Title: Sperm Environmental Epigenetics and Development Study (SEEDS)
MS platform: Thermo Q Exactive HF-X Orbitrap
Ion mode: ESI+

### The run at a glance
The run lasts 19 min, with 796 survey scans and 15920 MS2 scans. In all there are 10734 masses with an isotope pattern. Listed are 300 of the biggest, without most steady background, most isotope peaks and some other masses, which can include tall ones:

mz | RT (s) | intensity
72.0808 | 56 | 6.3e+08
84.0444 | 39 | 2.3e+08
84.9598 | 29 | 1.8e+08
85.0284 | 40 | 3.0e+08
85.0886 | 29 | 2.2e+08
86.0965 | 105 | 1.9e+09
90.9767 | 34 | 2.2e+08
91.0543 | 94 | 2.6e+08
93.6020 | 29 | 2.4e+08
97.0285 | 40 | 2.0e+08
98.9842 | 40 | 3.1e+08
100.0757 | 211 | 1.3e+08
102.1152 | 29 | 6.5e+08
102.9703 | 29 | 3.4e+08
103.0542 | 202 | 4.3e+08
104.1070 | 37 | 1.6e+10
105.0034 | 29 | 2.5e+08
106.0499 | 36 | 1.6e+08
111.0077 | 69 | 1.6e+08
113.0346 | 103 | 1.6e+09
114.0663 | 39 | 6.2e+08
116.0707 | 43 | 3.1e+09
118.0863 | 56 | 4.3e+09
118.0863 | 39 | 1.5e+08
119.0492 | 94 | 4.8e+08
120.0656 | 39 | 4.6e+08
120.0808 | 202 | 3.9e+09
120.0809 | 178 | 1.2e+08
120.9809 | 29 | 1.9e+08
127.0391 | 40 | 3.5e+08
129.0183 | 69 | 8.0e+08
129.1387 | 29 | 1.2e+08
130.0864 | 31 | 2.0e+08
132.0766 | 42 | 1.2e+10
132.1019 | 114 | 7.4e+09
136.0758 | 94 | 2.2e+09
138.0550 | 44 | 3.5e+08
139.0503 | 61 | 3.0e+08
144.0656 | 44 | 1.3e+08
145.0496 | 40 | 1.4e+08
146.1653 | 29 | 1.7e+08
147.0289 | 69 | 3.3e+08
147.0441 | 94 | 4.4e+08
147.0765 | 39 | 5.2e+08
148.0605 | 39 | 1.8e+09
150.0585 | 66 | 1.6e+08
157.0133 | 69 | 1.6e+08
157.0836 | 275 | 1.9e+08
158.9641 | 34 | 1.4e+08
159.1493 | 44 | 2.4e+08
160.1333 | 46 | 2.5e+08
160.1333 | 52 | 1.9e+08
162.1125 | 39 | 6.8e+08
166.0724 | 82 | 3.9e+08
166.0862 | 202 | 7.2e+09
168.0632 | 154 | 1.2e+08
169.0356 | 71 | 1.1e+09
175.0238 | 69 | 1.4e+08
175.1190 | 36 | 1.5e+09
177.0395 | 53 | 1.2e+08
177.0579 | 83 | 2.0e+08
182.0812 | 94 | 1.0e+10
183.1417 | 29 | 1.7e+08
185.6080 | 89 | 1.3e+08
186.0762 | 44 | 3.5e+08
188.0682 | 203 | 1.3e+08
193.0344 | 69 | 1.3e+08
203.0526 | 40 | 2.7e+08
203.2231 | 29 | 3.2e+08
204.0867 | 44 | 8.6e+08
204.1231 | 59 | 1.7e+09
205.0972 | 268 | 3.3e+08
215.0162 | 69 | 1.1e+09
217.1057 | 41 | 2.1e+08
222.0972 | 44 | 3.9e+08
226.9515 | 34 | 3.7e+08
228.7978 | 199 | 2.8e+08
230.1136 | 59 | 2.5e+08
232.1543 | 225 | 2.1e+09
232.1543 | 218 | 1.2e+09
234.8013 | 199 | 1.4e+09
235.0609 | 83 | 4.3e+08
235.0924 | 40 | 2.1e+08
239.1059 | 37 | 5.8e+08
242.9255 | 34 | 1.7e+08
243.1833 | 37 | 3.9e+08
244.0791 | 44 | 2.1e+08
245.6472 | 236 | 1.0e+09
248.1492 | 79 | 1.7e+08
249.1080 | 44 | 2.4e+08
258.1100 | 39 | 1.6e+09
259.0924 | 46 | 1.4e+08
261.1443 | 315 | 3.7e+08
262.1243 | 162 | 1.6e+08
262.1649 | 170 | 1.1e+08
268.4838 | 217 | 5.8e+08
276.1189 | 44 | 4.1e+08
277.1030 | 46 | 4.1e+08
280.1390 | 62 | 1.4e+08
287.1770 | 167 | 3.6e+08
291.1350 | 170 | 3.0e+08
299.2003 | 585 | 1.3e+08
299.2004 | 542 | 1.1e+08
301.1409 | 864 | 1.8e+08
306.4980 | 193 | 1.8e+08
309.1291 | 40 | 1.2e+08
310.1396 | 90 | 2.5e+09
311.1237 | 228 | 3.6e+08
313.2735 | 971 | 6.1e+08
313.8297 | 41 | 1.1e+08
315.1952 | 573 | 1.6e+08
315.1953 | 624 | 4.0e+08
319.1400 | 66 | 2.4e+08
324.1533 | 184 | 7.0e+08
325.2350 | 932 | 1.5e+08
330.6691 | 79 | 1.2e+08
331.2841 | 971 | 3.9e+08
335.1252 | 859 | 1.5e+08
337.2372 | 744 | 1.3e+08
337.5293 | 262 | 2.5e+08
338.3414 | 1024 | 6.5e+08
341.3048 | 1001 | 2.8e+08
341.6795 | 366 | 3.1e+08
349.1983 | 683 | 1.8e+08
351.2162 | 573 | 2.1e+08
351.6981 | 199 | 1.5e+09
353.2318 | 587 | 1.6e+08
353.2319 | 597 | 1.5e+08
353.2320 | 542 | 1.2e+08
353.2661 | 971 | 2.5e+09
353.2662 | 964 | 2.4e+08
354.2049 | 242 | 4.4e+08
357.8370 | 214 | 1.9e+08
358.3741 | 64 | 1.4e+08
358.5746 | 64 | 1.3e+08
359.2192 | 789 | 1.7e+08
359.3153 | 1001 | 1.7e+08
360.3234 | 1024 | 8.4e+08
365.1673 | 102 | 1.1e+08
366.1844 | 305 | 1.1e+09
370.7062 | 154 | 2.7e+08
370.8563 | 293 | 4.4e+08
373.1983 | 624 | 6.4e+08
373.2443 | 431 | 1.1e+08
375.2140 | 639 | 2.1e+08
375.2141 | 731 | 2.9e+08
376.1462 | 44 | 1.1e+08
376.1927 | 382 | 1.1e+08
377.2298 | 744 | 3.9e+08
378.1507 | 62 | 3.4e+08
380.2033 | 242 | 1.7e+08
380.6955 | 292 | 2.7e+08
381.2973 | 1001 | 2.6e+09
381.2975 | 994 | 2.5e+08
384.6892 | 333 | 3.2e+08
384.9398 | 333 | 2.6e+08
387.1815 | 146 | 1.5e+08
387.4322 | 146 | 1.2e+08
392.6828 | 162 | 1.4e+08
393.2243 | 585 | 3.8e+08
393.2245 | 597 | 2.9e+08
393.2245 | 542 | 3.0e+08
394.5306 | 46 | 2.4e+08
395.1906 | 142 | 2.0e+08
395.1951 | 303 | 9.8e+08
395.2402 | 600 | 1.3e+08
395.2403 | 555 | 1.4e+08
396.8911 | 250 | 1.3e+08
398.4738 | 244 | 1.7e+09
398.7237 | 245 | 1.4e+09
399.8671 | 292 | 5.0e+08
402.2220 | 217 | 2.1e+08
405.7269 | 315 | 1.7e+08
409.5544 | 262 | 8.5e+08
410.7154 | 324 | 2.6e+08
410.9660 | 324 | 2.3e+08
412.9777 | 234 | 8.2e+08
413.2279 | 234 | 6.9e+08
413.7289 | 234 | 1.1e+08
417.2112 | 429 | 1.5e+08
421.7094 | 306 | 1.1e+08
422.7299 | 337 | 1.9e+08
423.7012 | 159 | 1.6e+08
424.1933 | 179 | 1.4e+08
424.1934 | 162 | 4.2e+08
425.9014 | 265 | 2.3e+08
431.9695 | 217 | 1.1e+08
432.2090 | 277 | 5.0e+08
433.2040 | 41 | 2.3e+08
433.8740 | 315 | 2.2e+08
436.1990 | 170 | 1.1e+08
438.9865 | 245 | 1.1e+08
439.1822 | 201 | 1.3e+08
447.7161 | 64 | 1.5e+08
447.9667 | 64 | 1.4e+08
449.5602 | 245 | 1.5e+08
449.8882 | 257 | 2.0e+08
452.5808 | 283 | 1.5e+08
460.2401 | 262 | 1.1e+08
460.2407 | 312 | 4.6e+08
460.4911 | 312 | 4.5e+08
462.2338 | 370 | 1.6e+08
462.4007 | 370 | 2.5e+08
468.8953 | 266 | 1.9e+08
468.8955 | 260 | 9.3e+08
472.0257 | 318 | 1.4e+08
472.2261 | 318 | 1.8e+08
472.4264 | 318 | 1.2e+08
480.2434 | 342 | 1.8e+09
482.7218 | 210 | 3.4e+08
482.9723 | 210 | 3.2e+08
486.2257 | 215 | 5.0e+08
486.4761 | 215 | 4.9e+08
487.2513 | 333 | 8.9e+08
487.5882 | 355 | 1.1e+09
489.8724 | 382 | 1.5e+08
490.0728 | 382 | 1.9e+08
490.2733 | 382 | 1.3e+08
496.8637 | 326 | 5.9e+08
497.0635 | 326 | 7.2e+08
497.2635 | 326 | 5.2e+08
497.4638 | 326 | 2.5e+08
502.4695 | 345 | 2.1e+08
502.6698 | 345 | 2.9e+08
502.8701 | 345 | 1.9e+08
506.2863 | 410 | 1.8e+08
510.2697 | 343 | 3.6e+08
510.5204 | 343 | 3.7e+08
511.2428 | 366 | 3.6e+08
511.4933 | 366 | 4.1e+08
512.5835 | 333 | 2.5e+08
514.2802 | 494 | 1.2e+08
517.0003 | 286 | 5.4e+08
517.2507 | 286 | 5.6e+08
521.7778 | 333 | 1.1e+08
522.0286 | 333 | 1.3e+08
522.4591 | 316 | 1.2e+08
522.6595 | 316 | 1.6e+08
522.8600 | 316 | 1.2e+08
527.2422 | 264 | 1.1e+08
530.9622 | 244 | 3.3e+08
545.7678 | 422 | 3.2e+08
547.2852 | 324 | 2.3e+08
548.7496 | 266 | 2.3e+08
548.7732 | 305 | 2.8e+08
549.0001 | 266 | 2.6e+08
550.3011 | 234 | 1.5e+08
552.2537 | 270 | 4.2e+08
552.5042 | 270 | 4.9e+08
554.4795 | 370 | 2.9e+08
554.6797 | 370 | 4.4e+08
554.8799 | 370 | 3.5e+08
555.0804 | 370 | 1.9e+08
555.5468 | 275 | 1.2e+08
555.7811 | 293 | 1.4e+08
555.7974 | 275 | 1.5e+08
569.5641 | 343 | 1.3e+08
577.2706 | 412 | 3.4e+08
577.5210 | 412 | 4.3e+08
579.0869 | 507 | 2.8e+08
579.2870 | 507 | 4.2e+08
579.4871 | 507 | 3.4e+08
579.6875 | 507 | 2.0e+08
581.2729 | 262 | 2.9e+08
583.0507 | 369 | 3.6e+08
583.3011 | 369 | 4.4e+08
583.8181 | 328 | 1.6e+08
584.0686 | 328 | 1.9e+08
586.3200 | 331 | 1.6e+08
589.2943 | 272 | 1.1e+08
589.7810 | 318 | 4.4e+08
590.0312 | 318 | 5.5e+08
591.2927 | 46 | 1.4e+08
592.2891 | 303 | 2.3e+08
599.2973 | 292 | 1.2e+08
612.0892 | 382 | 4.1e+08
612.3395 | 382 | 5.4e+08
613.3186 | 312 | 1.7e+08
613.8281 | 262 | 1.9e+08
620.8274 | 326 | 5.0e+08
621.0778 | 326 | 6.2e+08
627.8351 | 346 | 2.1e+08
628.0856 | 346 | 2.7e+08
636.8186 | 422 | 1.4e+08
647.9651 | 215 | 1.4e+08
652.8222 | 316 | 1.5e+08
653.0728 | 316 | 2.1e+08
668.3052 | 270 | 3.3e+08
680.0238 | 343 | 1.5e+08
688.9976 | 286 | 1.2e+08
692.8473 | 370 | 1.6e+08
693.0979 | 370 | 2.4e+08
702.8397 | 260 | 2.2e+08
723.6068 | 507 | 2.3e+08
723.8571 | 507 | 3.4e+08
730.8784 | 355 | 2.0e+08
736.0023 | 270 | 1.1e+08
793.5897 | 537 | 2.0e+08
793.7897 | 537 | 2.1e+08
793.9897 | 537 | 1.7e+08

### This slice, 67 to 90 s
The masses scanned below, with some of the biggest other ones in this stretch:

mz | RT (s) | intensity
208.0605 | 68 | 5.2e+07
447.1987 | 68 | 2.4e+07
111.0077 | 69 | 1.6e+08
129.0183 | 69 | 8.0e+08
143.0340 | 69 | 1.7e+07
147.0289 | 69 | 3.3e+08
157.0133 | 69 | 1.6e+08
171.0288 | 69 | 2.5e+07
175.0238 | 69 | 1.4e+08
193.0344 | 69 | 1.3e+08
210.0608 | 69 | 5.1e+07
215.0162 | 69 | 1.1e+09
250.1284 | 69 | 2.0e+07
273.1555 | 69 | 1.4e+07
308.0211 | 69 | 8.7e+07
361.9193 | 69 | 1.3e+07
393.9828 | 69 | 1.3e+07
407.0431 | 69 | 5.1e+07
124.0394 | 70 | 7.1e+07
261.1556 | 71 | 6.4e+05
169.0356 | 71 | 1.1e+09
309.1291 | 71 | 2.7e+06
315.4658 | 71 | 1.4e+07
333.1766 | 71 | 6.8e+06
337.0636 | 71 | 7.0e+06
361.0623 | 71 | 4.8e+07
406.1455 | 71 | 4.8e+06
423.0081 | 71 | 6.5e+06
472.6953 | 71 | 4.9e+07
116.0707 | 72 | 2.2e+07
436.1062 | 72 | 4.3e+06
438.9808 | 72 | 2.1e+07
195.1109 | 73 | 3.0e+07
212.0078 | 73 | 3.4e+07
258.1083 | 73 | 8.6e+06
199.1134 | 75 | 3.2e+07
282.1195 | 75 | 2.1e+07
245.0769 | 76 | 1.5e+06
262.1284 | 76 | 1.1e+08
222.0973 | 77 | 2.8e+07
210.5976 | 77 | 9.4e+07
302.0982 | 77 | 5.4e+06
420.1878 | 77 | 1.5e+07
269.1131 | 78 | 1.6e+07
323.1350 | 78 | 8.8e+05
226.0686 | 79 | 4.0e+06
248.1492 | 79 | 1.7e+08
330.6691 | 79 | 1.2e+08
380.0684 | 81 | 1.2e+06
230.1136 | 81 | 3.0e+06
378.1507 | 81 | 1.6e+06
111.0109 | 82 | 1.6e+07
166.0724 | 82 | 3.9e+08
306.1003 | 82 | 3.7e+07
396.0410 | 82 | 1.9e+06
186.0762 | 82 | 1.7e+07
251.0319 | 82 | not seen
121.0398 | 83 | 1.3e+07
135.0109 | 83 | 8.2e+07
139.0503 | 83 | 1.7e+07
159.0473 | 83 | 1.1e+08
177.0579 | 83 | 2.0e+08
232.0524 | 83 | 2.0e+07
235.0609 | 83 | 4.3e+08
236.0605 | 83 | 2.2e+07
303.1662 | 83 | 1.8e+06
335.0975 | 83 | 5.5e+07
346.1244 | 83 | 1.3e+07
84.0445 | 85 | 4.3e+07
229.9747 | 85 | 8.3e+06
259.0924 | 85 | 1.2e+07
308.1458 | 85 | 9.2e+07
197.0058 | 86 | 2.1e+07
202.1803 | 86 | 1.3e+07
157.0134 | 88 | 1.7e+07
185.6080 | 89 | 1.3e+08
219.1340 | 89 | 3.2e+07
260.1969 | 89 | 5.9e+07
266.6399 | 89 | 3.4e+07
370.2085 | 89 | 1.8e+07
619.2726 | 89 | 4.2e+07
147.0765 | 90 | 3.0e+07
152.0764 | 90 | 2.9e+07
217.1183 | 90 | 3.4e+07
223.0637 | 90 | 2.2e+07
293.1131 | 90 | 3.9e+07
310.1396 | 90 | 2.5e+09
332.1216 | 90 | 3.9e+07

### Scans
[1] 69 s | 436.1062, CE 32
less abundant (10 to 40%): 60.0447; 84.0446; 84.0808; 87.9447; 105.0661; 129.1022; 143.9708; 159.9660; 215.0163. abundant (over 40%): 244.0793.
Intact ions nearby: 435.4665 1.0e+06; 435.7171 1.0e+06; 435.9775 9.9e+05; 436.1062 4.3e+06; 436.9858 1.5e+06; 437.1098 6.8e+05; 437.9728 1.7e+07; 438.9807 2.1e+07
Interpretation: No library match. No formula scored well. Low-mass fragments fit 129.1022 C6H13N2O+, 105.0661 C3H9N2O2+, 84.0808 C5H10N+, 84.0446 C4H6NO+, 60.0447 C2H6NO+.

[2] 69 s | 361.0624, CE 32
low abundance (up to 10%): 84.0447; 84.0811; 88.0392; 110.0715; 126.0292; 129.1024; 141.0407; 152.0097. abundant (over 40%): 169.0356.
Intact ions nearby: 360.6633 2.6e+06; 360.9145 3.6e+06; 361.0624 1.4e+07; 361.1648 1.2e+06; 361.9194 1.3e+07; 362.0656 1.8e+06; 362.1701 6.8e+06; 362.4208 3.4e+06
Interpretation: Formula only (level 4): C11H12N4O10, [M+H]+.

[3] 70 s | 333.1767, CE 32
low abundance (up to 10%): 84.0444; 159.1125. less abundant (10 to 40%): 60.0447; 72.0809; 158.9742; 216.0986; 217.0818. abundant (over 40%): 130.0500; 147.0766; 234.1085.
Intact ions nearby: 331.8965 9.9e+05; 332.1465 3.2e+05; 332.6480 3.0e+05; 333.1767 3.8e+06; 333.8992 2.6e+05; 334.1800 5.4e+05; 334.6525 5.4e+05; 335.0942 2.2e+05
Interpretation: Likely formula C13H24N4O6 ([M+H]+, ion C13H25N4O6+). Confidence 1.00. Likely class: Polypeptides.
Chance of each structure for C13H24N4O6 [M+H]+: 0.43 Val-Ser-Gln, CC(C)C(N)C(=O)NC(CO)C(=O)NC(CCC(N)=O)C(=O)O; 0.57 none of these

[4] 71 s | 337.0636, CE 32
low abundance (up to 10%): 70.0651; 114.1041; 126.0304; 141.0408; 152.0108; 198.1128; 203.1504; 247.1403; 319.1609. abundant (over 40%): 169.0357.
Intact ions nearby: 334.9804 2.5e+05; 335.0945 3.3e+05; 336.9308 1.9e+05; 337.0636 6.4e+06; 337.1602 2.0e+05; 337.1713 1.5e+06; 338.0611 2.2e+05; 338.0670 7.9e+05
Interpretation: Composition C10H9N8O6+; not identified further. Confidence 0.96.

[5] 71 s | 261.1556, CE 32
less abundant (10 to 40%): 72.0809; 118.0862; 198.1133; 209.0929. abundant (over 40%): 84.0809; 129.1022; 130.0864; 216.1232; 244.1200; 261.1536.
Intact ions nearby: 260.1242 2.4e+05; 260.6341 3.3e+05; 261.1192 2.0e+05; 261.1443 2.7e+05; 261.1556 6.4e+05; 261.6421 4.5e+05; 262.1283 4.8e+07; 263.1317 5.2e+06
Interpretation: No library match. No formula scored well. Low-mass fragments fit 130.0864 C6H12NO2+, 129.1022 C6H13N2O+, 118.0862 C5H12NO2+, 84.0809 C5H10N+, 72.0809 C4H10N+. The spectrum may be mixed.

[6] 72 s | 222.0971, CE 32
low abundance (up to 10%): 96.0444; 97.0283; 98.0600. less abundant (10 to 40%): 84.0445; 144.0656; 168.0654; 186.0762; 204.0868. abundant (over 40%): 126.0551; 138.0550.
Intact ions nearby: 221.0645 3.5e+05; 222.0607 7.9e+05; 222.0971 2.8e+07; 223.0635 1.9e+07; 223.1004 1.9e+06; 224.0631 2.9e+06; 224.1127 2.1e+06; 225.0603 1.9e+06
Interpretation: [M+H]+, C8H15NO6, CC(O)=NC1C(O)OC(CO)C(O)C1O, N-acetylglucosamine [level 2] The isomer N-Acetyl-D-Mannosamine (CC(O)=NC(C=O)C(O)C(O)C(O)CO) fits about as well. Belongs to Organooxygen compounds.

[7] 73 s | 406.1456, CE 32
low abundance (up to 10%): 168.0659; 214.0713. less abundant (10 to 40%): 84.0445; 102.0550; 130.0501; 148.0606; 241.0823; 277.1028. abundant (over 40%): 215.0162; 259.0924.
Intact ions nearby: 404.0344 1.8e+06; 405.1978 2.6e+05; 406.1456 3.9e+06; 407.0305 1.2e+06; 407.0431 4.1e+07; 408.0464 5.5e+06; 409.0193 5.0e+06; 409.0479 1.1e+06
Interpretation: Peaks explained: 259.0924 C10H15N2O6+, 148.0606 C5H10NO4+, 130.0501 C5H8NO3+. Composition C15H24N3O10+; not identified further. Confidence 0.99. Likely class: Carboxylic acids and derivatives.

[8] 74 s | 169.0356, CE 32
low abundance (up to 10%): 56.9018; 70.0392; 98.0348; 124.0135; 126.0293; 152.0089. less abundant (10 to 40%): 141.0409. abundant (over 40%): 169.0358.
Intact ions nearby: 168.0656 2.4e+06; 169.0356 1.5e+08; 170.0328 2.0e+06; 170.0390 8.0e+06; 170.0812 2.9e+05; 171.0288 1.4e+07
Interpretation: Peaks explained: 141.0409 C4H5N4O2+, 126.0293 C4H4N3O2+, 98.0348 C3H4N3O+. [M+H]+, C5H4N4O3, O=c1[nH]c(=O)c2[nH]c(=O)[nH]c2[nH]1, Uric acid [level 2] Stereochemistry is not determined. (Organoheterocyclic compounds / Imidazopyrimidines)

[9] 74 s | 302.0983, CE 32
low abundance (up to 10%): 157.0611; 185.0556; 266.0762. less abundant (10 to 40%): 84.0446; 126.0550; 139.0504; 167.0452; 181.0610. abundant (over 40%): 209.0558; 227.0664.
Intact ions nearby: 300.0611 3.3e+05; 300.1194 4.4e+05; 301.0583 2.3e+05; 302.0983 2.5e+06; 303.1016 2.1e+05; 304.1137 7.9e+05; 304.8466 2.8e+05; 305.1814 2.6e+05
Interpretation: Composition C11H16N3O7+; not identified further. Confidence 0.99.

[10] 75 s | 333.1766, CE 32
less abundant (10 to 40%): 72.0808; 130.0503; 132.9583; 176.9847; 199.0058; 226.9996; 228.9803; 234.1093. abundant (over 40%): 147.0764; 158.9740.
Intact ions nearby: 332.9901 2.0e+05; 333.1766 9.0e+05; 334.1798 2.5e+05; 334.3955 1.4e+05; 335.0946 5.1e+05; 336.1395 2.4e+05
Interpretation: Best ion formula, uncertain: C13H25N4O6+. The call may need more than this one scan. Much of the strong signal is not assigned to this ion.

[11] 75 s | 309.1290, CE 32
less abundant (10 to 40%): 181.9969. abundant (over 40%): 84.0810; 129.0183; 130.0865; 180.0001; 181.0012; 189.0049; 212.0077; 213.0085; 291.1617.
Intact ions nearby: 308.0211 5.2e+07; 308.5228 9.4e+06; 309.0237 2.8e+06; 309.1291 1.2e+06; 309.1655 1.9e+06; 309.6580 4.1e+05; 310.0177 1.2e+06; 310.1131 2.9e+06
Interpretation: Best ion formula, uncertain: C11H21N2O8+. A better scan would help confirm this. Much of the strong signal is not assigned to this ion. The spectrum may be mixed.

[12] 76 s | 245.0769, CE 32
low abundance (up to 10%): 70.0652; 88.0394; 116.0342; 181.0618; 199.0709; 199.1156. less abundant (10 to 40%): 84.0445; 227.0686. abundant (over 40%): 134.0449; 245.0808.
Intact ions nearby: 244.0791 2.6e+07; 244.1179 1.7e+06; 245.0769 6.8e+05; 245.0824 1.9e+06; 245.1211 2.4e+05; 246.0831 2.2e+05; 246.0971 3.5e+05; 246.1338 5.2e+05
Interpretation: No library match. No formula scored well. Low-mass fragments fit 116.0342 C4H6NO3+, 88.0394 C3H6NO2+, 84.0445 C4H6NO+, 70.0652 C4H8N+. The spectrum may be mixed.

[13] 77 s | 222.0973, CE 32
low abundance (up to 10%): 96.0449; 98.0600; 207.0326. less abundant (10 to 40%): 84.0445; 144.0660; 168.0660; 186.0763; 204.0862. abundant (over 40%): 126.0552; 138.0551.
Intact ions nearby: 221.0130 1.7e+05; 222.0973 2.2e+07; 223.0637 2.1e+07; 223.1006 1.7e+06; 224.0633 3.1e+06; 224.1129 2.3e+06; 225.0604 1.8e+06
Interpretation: Assigned product ions: 144.0660 C6H10NO3+, 138.0551 C7H8NO2+, 126.0552 C6H8NO2+. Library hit: N-acetylglucosamine; C8H15NO6; [M+H]+; CC(O)=NC1C(O)OC(CO)C(O)C1O. Ambiguous: N-Acetyl-D-Mannosamine (CC(O)=NC(C=O)C(O)C(O)C(O)CO) fits too. (Organic oxygen compounds > Organooxygen compounds)

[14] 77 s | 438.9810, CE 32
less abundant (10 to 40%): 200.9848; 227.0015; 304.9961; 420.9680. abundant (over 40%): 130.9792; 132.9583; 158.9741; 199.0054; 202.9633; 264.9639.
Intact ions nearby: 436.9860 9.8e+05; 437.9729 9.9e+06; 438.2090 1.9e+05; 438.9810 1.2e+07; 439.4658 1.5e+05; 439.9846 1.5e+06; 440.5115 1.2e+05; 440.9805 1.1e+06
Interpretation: Likely inorganic or metal-containing ion. Confidence 0.80.

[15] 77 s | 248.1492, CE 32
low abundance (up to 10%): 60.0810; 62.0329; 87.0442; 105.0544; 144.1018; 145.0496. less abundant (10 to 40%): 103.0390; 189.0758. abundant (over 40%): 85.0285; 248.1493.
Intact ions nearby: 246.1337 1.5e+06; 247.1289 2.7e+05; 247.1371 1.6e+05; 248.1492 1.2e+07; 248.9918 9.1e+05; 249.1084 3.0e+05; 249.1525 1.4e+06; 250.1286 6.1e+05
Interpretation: [M+H]+ of CAR 4:0;O, C11H21NO5; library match, given at the level the spectrum supports. The places of the oxygens and of any double bond are not determined. (acylcarnitine)

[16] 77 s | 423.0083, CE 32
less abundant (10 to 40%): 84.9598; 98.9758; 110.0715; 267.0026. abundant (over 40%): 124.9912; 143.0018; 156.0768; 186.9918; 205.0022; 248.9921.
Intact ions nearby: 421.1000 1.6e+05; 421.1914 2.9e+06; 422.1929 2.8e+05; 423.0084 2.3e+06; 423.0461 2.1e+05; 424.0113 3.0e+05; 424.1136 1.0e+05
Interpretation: Reads as calcium adduct ion (CaC13H14NO11Na+). Confidence 0.69.

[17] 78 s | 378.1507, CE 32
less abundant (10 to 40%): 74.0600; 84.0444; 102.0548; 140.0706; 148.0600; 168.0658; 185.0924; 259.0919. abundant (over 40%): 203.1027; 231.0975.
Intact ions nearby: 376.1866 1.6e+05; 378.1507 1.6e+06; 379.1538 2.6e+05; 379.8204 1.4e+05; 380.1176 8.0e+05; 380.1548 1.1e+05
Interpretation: Fragments: 231.0975 C9H15N2O5+, 203.1027 C8H15N2O4+, 148.0600 C5H10NO4+, 140.0706 C7H10NO2+, 84.0444 C4H6NO+, 74.0600 C3H8NO+. [M+H]+ of C14H23N3O9; a weak lead is Thr-Glu-Glu, CC(O)C(N)C(=O)NC(CCC(=O)O)C(=O)NC(CCC(=O)O)C(=O)O or something close to it. Confidence 0.52.
Chance of each structure for C14H23N3O9 [M+H]+: 0.35 Thr-Glu-Glu, CC(O)C(N)C(=O)NC(CCC(=O)O)C(=O)NC(CCC(=O)O)C(=O)O; 0.65 none of these

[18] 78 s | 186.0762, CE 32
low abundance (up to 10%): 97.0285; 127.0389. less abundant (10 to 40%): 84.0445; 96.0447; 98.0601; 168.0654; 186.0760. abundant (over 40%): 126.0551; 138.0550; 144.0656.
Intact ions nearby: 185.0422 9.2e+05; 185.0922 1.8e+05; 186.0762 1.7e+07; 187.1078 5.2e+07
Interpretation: Composition C8H12NO4+; not identified further. Confidence 1.00. Likely class: Organooxygen compounds. Possibly formed in the source.

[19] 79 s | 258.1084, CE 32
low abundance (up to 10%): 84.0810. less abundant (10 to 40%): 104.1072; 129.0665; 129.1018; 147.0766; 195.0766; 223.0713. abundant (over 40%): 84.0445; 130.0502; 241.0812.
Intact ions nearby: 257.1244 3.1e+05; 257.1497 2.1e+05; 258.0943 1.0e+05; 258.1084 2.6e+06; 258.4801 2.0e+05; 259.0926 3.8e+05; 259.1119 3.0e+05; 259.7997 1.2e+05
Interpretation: Composition C10H16N3O5+; not identified further. This ion alone may not settle the call. Confidence 0.97.

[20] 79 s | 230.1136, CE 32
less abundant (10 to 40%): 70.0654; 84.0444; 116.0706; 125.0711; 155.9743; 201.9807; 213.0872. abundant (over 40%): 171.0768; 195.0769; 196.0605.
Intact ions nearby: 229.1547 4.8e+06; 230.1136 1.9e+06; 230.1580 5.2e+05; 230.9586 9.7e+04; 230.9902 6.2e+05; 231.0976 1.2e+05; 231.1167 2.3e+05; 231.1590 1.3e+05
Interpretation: Assigned ions: 195.0769 C9H11N2O3+, 171.0768 C7H11N2O3+. Composition C9H16N3O4+; not identified further. Confidence 1.00. Likely class: Carboxylic acids and derivatives.

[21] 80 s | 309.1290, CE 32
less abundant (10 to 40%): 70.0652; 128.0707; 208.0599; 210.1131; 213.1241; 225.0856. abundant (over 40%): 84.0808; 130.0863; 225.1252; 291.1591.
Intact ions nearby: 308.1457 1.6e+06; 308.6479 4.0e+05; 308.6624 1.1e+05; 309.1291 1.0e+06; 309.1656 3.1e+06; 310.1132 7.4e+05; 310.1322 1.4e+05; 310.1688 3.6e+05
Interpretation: Likely formula C11H20N2O8 ([M+H]+, ion C11H21N2O8+). Confidence 0.78. The spectrum may be mixed.

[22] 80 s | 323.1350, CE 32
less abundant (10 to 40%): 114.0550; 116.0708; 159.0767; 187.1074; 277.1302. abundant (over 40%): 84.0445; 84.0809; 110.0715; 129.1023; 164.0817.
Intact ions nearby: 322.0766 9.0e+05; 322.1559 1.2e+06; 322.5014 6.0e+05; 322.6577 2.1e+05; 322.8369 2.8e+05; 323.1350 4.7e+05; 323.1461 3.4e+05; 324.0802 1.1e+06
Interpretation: Assigned product ions: 164.0817 C8H10N3O+, 129.1023 C6H13N2O+, 110.0715 C5H8N3+, 84.0445 C4H6NO+. Best ion formula, uncertain: C14H19N4O5+. Confidence 0.81. The spectrum may be mixed.

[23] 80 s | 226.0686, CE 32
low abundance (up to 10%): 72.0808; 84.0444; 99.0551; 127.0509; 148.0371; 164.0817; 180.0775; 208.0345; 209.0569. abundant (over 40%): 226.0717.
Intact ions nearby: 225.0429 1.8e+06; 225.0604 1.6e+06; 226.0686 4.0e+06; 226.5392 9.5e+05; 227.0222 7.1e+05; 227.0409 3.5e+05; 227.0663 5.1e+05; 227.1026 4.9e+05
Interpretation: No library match. No formula scored well. Low-mass fragments fit 84.0444 C4H6NO+, 72.0808 C4H10N+.

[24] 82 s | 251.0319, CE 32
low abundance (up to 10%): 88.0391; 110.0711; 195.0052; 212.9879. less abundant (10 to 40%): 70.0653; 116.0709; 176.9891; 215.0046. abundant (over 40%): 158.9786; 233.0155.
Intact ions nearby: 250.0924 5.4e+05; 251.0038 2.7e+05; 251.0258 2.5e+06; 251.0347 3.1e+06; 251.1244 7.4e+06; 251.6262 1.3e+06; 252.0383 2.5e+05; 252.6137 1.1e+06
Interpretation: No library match. No formula scored well. Low-mass fragments fit 116.0709 C5H10NO2+, 88.0391 C3H6NO2+, 70.0653 C4H8N+. The spectrum may be mixed.

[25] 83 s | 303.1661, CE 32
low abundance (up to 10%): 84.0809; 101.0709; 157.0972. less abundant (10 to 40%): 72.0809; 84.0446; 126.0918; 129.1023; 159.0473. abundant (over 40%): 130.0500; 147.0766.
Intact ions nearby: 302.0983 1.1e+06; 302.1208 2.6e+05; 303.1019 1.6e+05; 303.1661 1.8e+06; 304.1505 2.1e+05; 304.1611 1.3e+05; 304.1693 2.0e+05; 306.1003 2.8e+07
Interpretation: [M+H]+ of C12H22N4O5; a weak lead is Gly-Val-Gln, CC(C)C(NC(=O)CN)C(=O)NC(CCC(N)=O)C(=O)O or something close to it. Confidence 0.50. Likely class: Polypeptides.
Chance of each structure for C12H22N4O5 [M+H]+: 0.41 Gly-Val-Gln, CC(C)C(NC(=O)CN)C(=O)NC(CCC(N)=O)C(=O)O; 0.59 none of these

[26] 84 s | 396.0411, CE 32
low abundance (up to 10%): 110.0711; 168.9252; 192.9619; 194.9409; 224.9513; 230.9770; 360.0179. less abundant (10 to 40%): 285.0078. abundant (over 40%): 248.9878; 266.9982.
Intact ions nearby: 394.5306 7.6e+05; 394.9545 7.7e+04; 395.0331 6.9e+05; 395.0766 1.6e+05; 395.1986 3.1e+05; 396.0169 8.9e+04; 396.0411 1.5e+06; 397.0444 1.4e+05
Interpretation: Likely siloxane background ion. Confidence 0.95.

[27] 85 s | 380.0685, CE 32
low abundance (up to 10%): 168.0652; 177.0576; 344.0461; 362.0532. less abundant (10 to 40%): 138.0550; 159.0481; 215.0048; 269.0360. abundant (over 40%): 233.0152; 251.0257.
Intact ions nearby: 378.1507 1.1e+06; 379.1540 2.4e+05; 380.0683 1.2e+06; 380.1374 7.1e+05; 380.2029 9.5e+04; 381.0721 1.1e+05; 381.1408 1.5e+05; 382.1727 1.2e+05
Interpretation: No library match. No formula scored well. Neutral losses: C5H7NO3 to 251.0257. Low-mass fragments fit 138.0550 C7H8NO2+.

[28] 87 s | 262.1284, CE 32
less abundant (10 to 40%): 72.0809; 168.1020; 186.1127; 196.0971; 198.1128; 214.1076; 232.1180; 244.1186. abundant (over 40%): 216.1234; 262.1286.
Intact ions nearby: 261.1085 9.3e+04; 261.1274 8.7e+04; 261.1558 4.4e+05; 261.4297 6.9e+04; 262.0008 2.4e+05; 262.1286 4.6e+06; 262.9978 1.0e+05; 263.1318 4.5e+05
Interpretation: Composition C11H20NO6+; not identified further. Confidence 1.00. Likely class: Carboxylic acids and derivatives.

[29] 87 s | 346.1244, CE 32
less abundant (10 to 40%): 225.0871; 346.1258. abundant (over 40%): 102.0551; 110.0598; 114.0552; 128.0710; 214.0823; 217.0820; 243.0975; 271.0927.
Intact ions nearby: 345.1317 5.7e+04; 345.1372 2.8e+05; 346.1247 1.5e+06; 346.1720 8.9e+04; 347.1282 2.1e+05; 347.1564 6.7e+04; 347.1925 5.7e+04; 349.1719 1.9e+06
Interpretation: Composition C13H20N3O8+; not identified further. Confidence 0.91.

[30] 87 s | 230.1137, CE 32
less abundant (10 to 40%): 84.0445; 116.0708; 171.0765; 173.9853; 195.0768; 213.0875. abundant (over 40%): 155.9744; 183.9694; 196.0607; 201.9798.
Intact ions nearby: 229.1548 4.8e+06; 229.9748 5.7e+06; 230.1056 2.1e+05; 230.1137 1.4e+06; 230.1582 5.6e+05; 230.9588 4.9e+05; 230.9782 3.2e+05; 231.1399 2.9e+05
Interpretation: Composition C9H16N3O4+; not identified further. A better scan would help confirm this. Much of the strong signal is not assigned to this ion. The spectrum may be mixed.

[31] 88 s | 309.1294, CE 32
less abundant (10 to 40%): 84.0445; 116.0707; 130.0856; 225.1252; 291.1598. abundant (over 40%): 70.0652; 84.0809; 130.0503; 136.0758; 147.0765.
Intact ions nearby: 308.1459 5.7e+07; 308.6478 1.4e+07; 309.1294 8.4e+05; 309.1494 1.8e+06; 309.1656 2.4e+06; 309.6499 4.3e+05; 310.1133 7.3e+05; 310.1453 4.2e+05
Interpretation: Likely formula C11H20N2O8 ([M+H]+, ion C11H21N2O8+). A better scan would help confirm this. Confidence 0.73. The spectrum may be mixed.

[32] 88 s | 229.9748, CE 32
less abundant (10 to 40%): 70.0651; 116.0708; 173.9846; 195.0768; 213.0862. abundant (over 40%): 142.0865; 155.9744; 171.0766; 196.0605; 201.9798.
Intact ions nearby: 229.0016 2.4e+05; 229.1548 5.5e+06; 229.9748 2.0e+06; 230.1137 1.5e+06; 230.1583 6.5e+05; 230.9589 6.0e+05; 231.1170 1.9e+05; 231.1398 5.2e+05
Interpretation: Reads as iron adduct ion (FeC6H8NO5+). Confidence 0.86. The spectrum may be mixed.

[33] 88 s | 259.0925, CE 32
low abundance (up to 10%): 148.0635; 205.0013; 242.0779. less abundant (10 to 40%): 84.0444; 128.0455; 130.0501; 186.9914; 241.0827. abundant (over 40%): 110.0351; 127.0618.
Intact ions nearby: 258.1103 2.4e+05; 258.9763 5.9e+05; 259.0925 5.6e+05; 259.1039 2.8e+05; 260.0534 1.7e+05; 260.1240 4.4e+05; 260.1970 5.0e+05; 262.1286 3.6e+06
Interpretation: Best ion formula, uncertain: C10H15N2O6+. The spectrum may be mixed.

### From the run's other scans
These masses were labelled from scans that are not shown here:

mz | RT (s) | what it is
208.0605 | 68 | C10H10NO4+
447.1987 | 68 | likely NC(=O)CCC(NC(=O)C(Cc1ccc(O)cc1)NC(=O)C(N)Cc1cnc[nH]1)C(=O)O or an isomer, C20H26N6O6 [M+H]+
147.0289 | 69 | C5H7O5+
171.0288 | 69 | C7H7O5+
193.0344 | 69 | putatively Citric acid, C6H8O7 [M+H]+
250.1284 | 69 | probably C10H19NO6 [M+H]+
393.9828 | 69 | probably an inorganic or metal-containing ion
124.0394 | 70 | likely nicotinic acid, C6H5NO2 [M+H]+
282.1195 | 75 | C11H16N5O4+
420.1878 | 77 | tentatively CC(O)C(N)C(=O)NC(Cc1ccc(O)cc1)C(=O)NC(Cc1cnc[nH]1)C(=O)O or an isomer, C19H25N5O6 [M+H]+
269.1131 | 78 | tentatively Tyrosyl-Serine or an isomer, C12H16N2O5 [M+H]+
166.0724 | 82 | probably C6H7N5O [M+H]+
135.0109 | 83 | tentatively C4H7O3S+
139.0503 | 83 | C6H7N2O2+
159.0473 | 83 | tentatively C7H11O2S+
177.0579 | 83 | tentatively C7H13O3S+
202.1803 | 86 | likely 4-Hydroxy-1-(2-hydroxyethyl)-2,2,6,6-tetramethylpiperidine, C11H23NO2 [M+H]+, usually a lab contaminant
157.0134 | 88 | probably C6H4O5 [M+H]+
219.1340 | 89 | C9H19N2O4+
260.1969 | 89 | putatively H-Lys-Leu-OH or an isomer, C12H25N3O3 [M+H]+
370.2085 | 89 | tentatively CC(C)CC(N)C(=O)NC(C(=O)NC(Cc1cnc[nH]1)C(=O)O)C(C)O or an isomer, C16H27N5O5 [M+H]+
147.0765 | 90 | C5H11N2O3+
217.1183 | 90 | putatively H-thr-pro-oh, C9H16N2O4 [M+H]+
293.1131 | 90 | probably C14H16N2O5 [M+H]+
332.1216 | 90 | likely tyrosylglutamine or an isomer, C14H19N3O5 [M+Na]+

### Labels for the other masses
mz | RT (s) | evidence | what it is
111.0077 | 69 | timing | probably [M+H-2H2O]+ of the molecule that gives 147.0289 (C5H6O5)
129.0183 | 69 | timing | probably [M+H-H2O]+ of the molecule that gives 147.0289 (C5H6O5)
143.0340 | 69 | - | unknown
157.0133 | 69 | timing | probably [M+H-2H2O]+ of the molecule that gives 193.0344 (putatively Citric acid)
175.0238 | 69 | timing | probably [M+H-H2O]+ of the molecule that gives 193.0344 (putatively Citric acid)
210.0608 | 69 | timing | probably [M+NH4]+ of the molecule that gives 193.0344 (putatively Citric acid)
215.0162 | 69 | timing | probably [M+Na]+ of the molecule that gives 193.0344 (putatively Citric acid)
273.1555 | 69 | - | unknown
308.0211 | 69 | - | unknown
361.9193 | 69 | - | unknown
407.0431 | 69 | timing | probably [2M+Na]+ of the molecule that gives 193.0344 (putatively Citric acid)
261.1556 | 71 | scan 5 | unknown
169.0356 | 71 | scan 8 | putatively Uric acid, C5H4N4O3 [M+H]+
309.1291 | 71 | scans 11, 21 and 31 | probably C11H20N2O8 [M+H]+ (the spectrum may be mixed)
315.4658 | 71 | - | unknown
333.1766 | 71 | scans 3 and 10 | probably C13H24N4O6 [M+H]+
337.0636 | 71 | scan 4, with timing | probably [2M+H]+ of the molecule that gives 169.0356 (putatively Uric acid)
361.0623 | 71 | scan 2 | probably C11H12N4O10 [M+H]+
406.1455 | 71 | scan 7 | C15H24N3O10+
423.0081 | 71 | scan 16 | probably a calcium adduct ion
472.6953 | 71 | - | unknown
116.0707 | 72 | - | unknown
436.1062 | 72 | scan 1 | unknown
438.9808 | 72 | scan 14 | probably an inorganic or metal-containing ion
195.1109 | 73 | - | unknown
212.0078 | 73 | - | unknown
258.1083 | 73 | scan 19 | probably C10H16N3O5+
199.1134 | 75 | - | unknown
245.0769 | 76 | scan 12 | unknown
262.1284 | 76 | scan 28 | C11H20NO6+
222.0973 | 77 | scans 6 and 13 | putatively N-acetylglucosamine or an isomer, C8H15NO6 [M+H]+
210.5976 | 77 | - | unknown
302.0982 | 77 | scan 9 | C11H16N3O7+
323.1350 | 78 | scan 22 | tentatively C14H19N4O5+ (the spectrum may be mixed)
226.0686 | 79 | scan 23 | unknown
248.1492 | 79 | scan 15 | putatively CAR 4:0;O, C11H21NO5 [M+H]+
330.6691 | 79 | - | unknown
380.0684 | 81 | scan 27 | unknown
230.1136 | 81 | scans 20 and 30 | C9H16N3O4+
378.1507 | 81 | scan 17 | tentatively Thr-Glu-Glu or an isomer, C14H23N3O9 [M+H]+
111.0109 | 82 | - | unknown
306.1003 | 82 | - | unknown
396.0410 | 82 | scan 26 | probably a siloxane background ion
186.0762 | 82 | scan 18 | C8H12NO4+
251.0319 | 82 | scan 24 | unknown
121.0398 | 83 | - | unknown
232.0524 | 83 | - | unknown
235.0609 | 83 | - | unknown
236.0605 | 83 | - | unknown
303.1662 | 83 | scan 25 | tentatively Gly-Val-Gln or an isomer, C12H22N4O5 [M+H]+
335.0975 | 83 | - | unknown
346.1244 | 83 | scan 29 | C13H20N3O8+
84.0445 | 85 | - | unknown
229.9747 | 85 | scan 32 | probably an iron adduct ion
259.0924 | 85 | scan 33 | tentatively C10H15N2O6+ (the spectrum may be mixed)
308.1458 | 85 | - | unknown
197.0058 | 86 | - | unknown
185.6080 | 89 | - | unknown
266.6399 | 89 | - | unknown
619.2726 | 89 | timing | probably [2M+H]+ of the molecule that gives 332.1216 (likely tyrosylglutamine or an isomer)
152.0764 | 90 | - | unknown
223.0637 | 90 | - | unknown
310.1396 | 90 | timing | probably [M+H]+ of the molecule that gives 332.1216 (likely tyrosylglutamine or an isomer)

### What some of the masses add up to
- At 69 s, 6 masses probably come from one molecule, putatively Citric acid (C6H8O7): 193.0344 [M+H]+, 215.0162 [M+Na]+, 210.0608 [M+NH4]+, 175.0238 [M+H-H2O]+, 157.0133 [M+H-2H2O]+ and 407.0431 [2M+Na]+.
- At 69 s, 3 masses probably come from one molecule, C5H6O5: 147.0289 [M+H]+, 129.0183 [M+H-H2O]+ and 111.0077 [M+H-2H2O]+.
- At 71 s, 2 masses probably come from one molecule, putatively Uric acid (C5H4N4O3): 169.0356 [M+H]+ and 337.0636 [2M+H]+.
- At 90 s, 3 masses probably come from one molecule, likely tyrosylglutamine or an isomer (C14H19N3O5): 332.1216 [M+Na]+, 310.1396 [M+H]+ and 619.2726 [2M+H]+.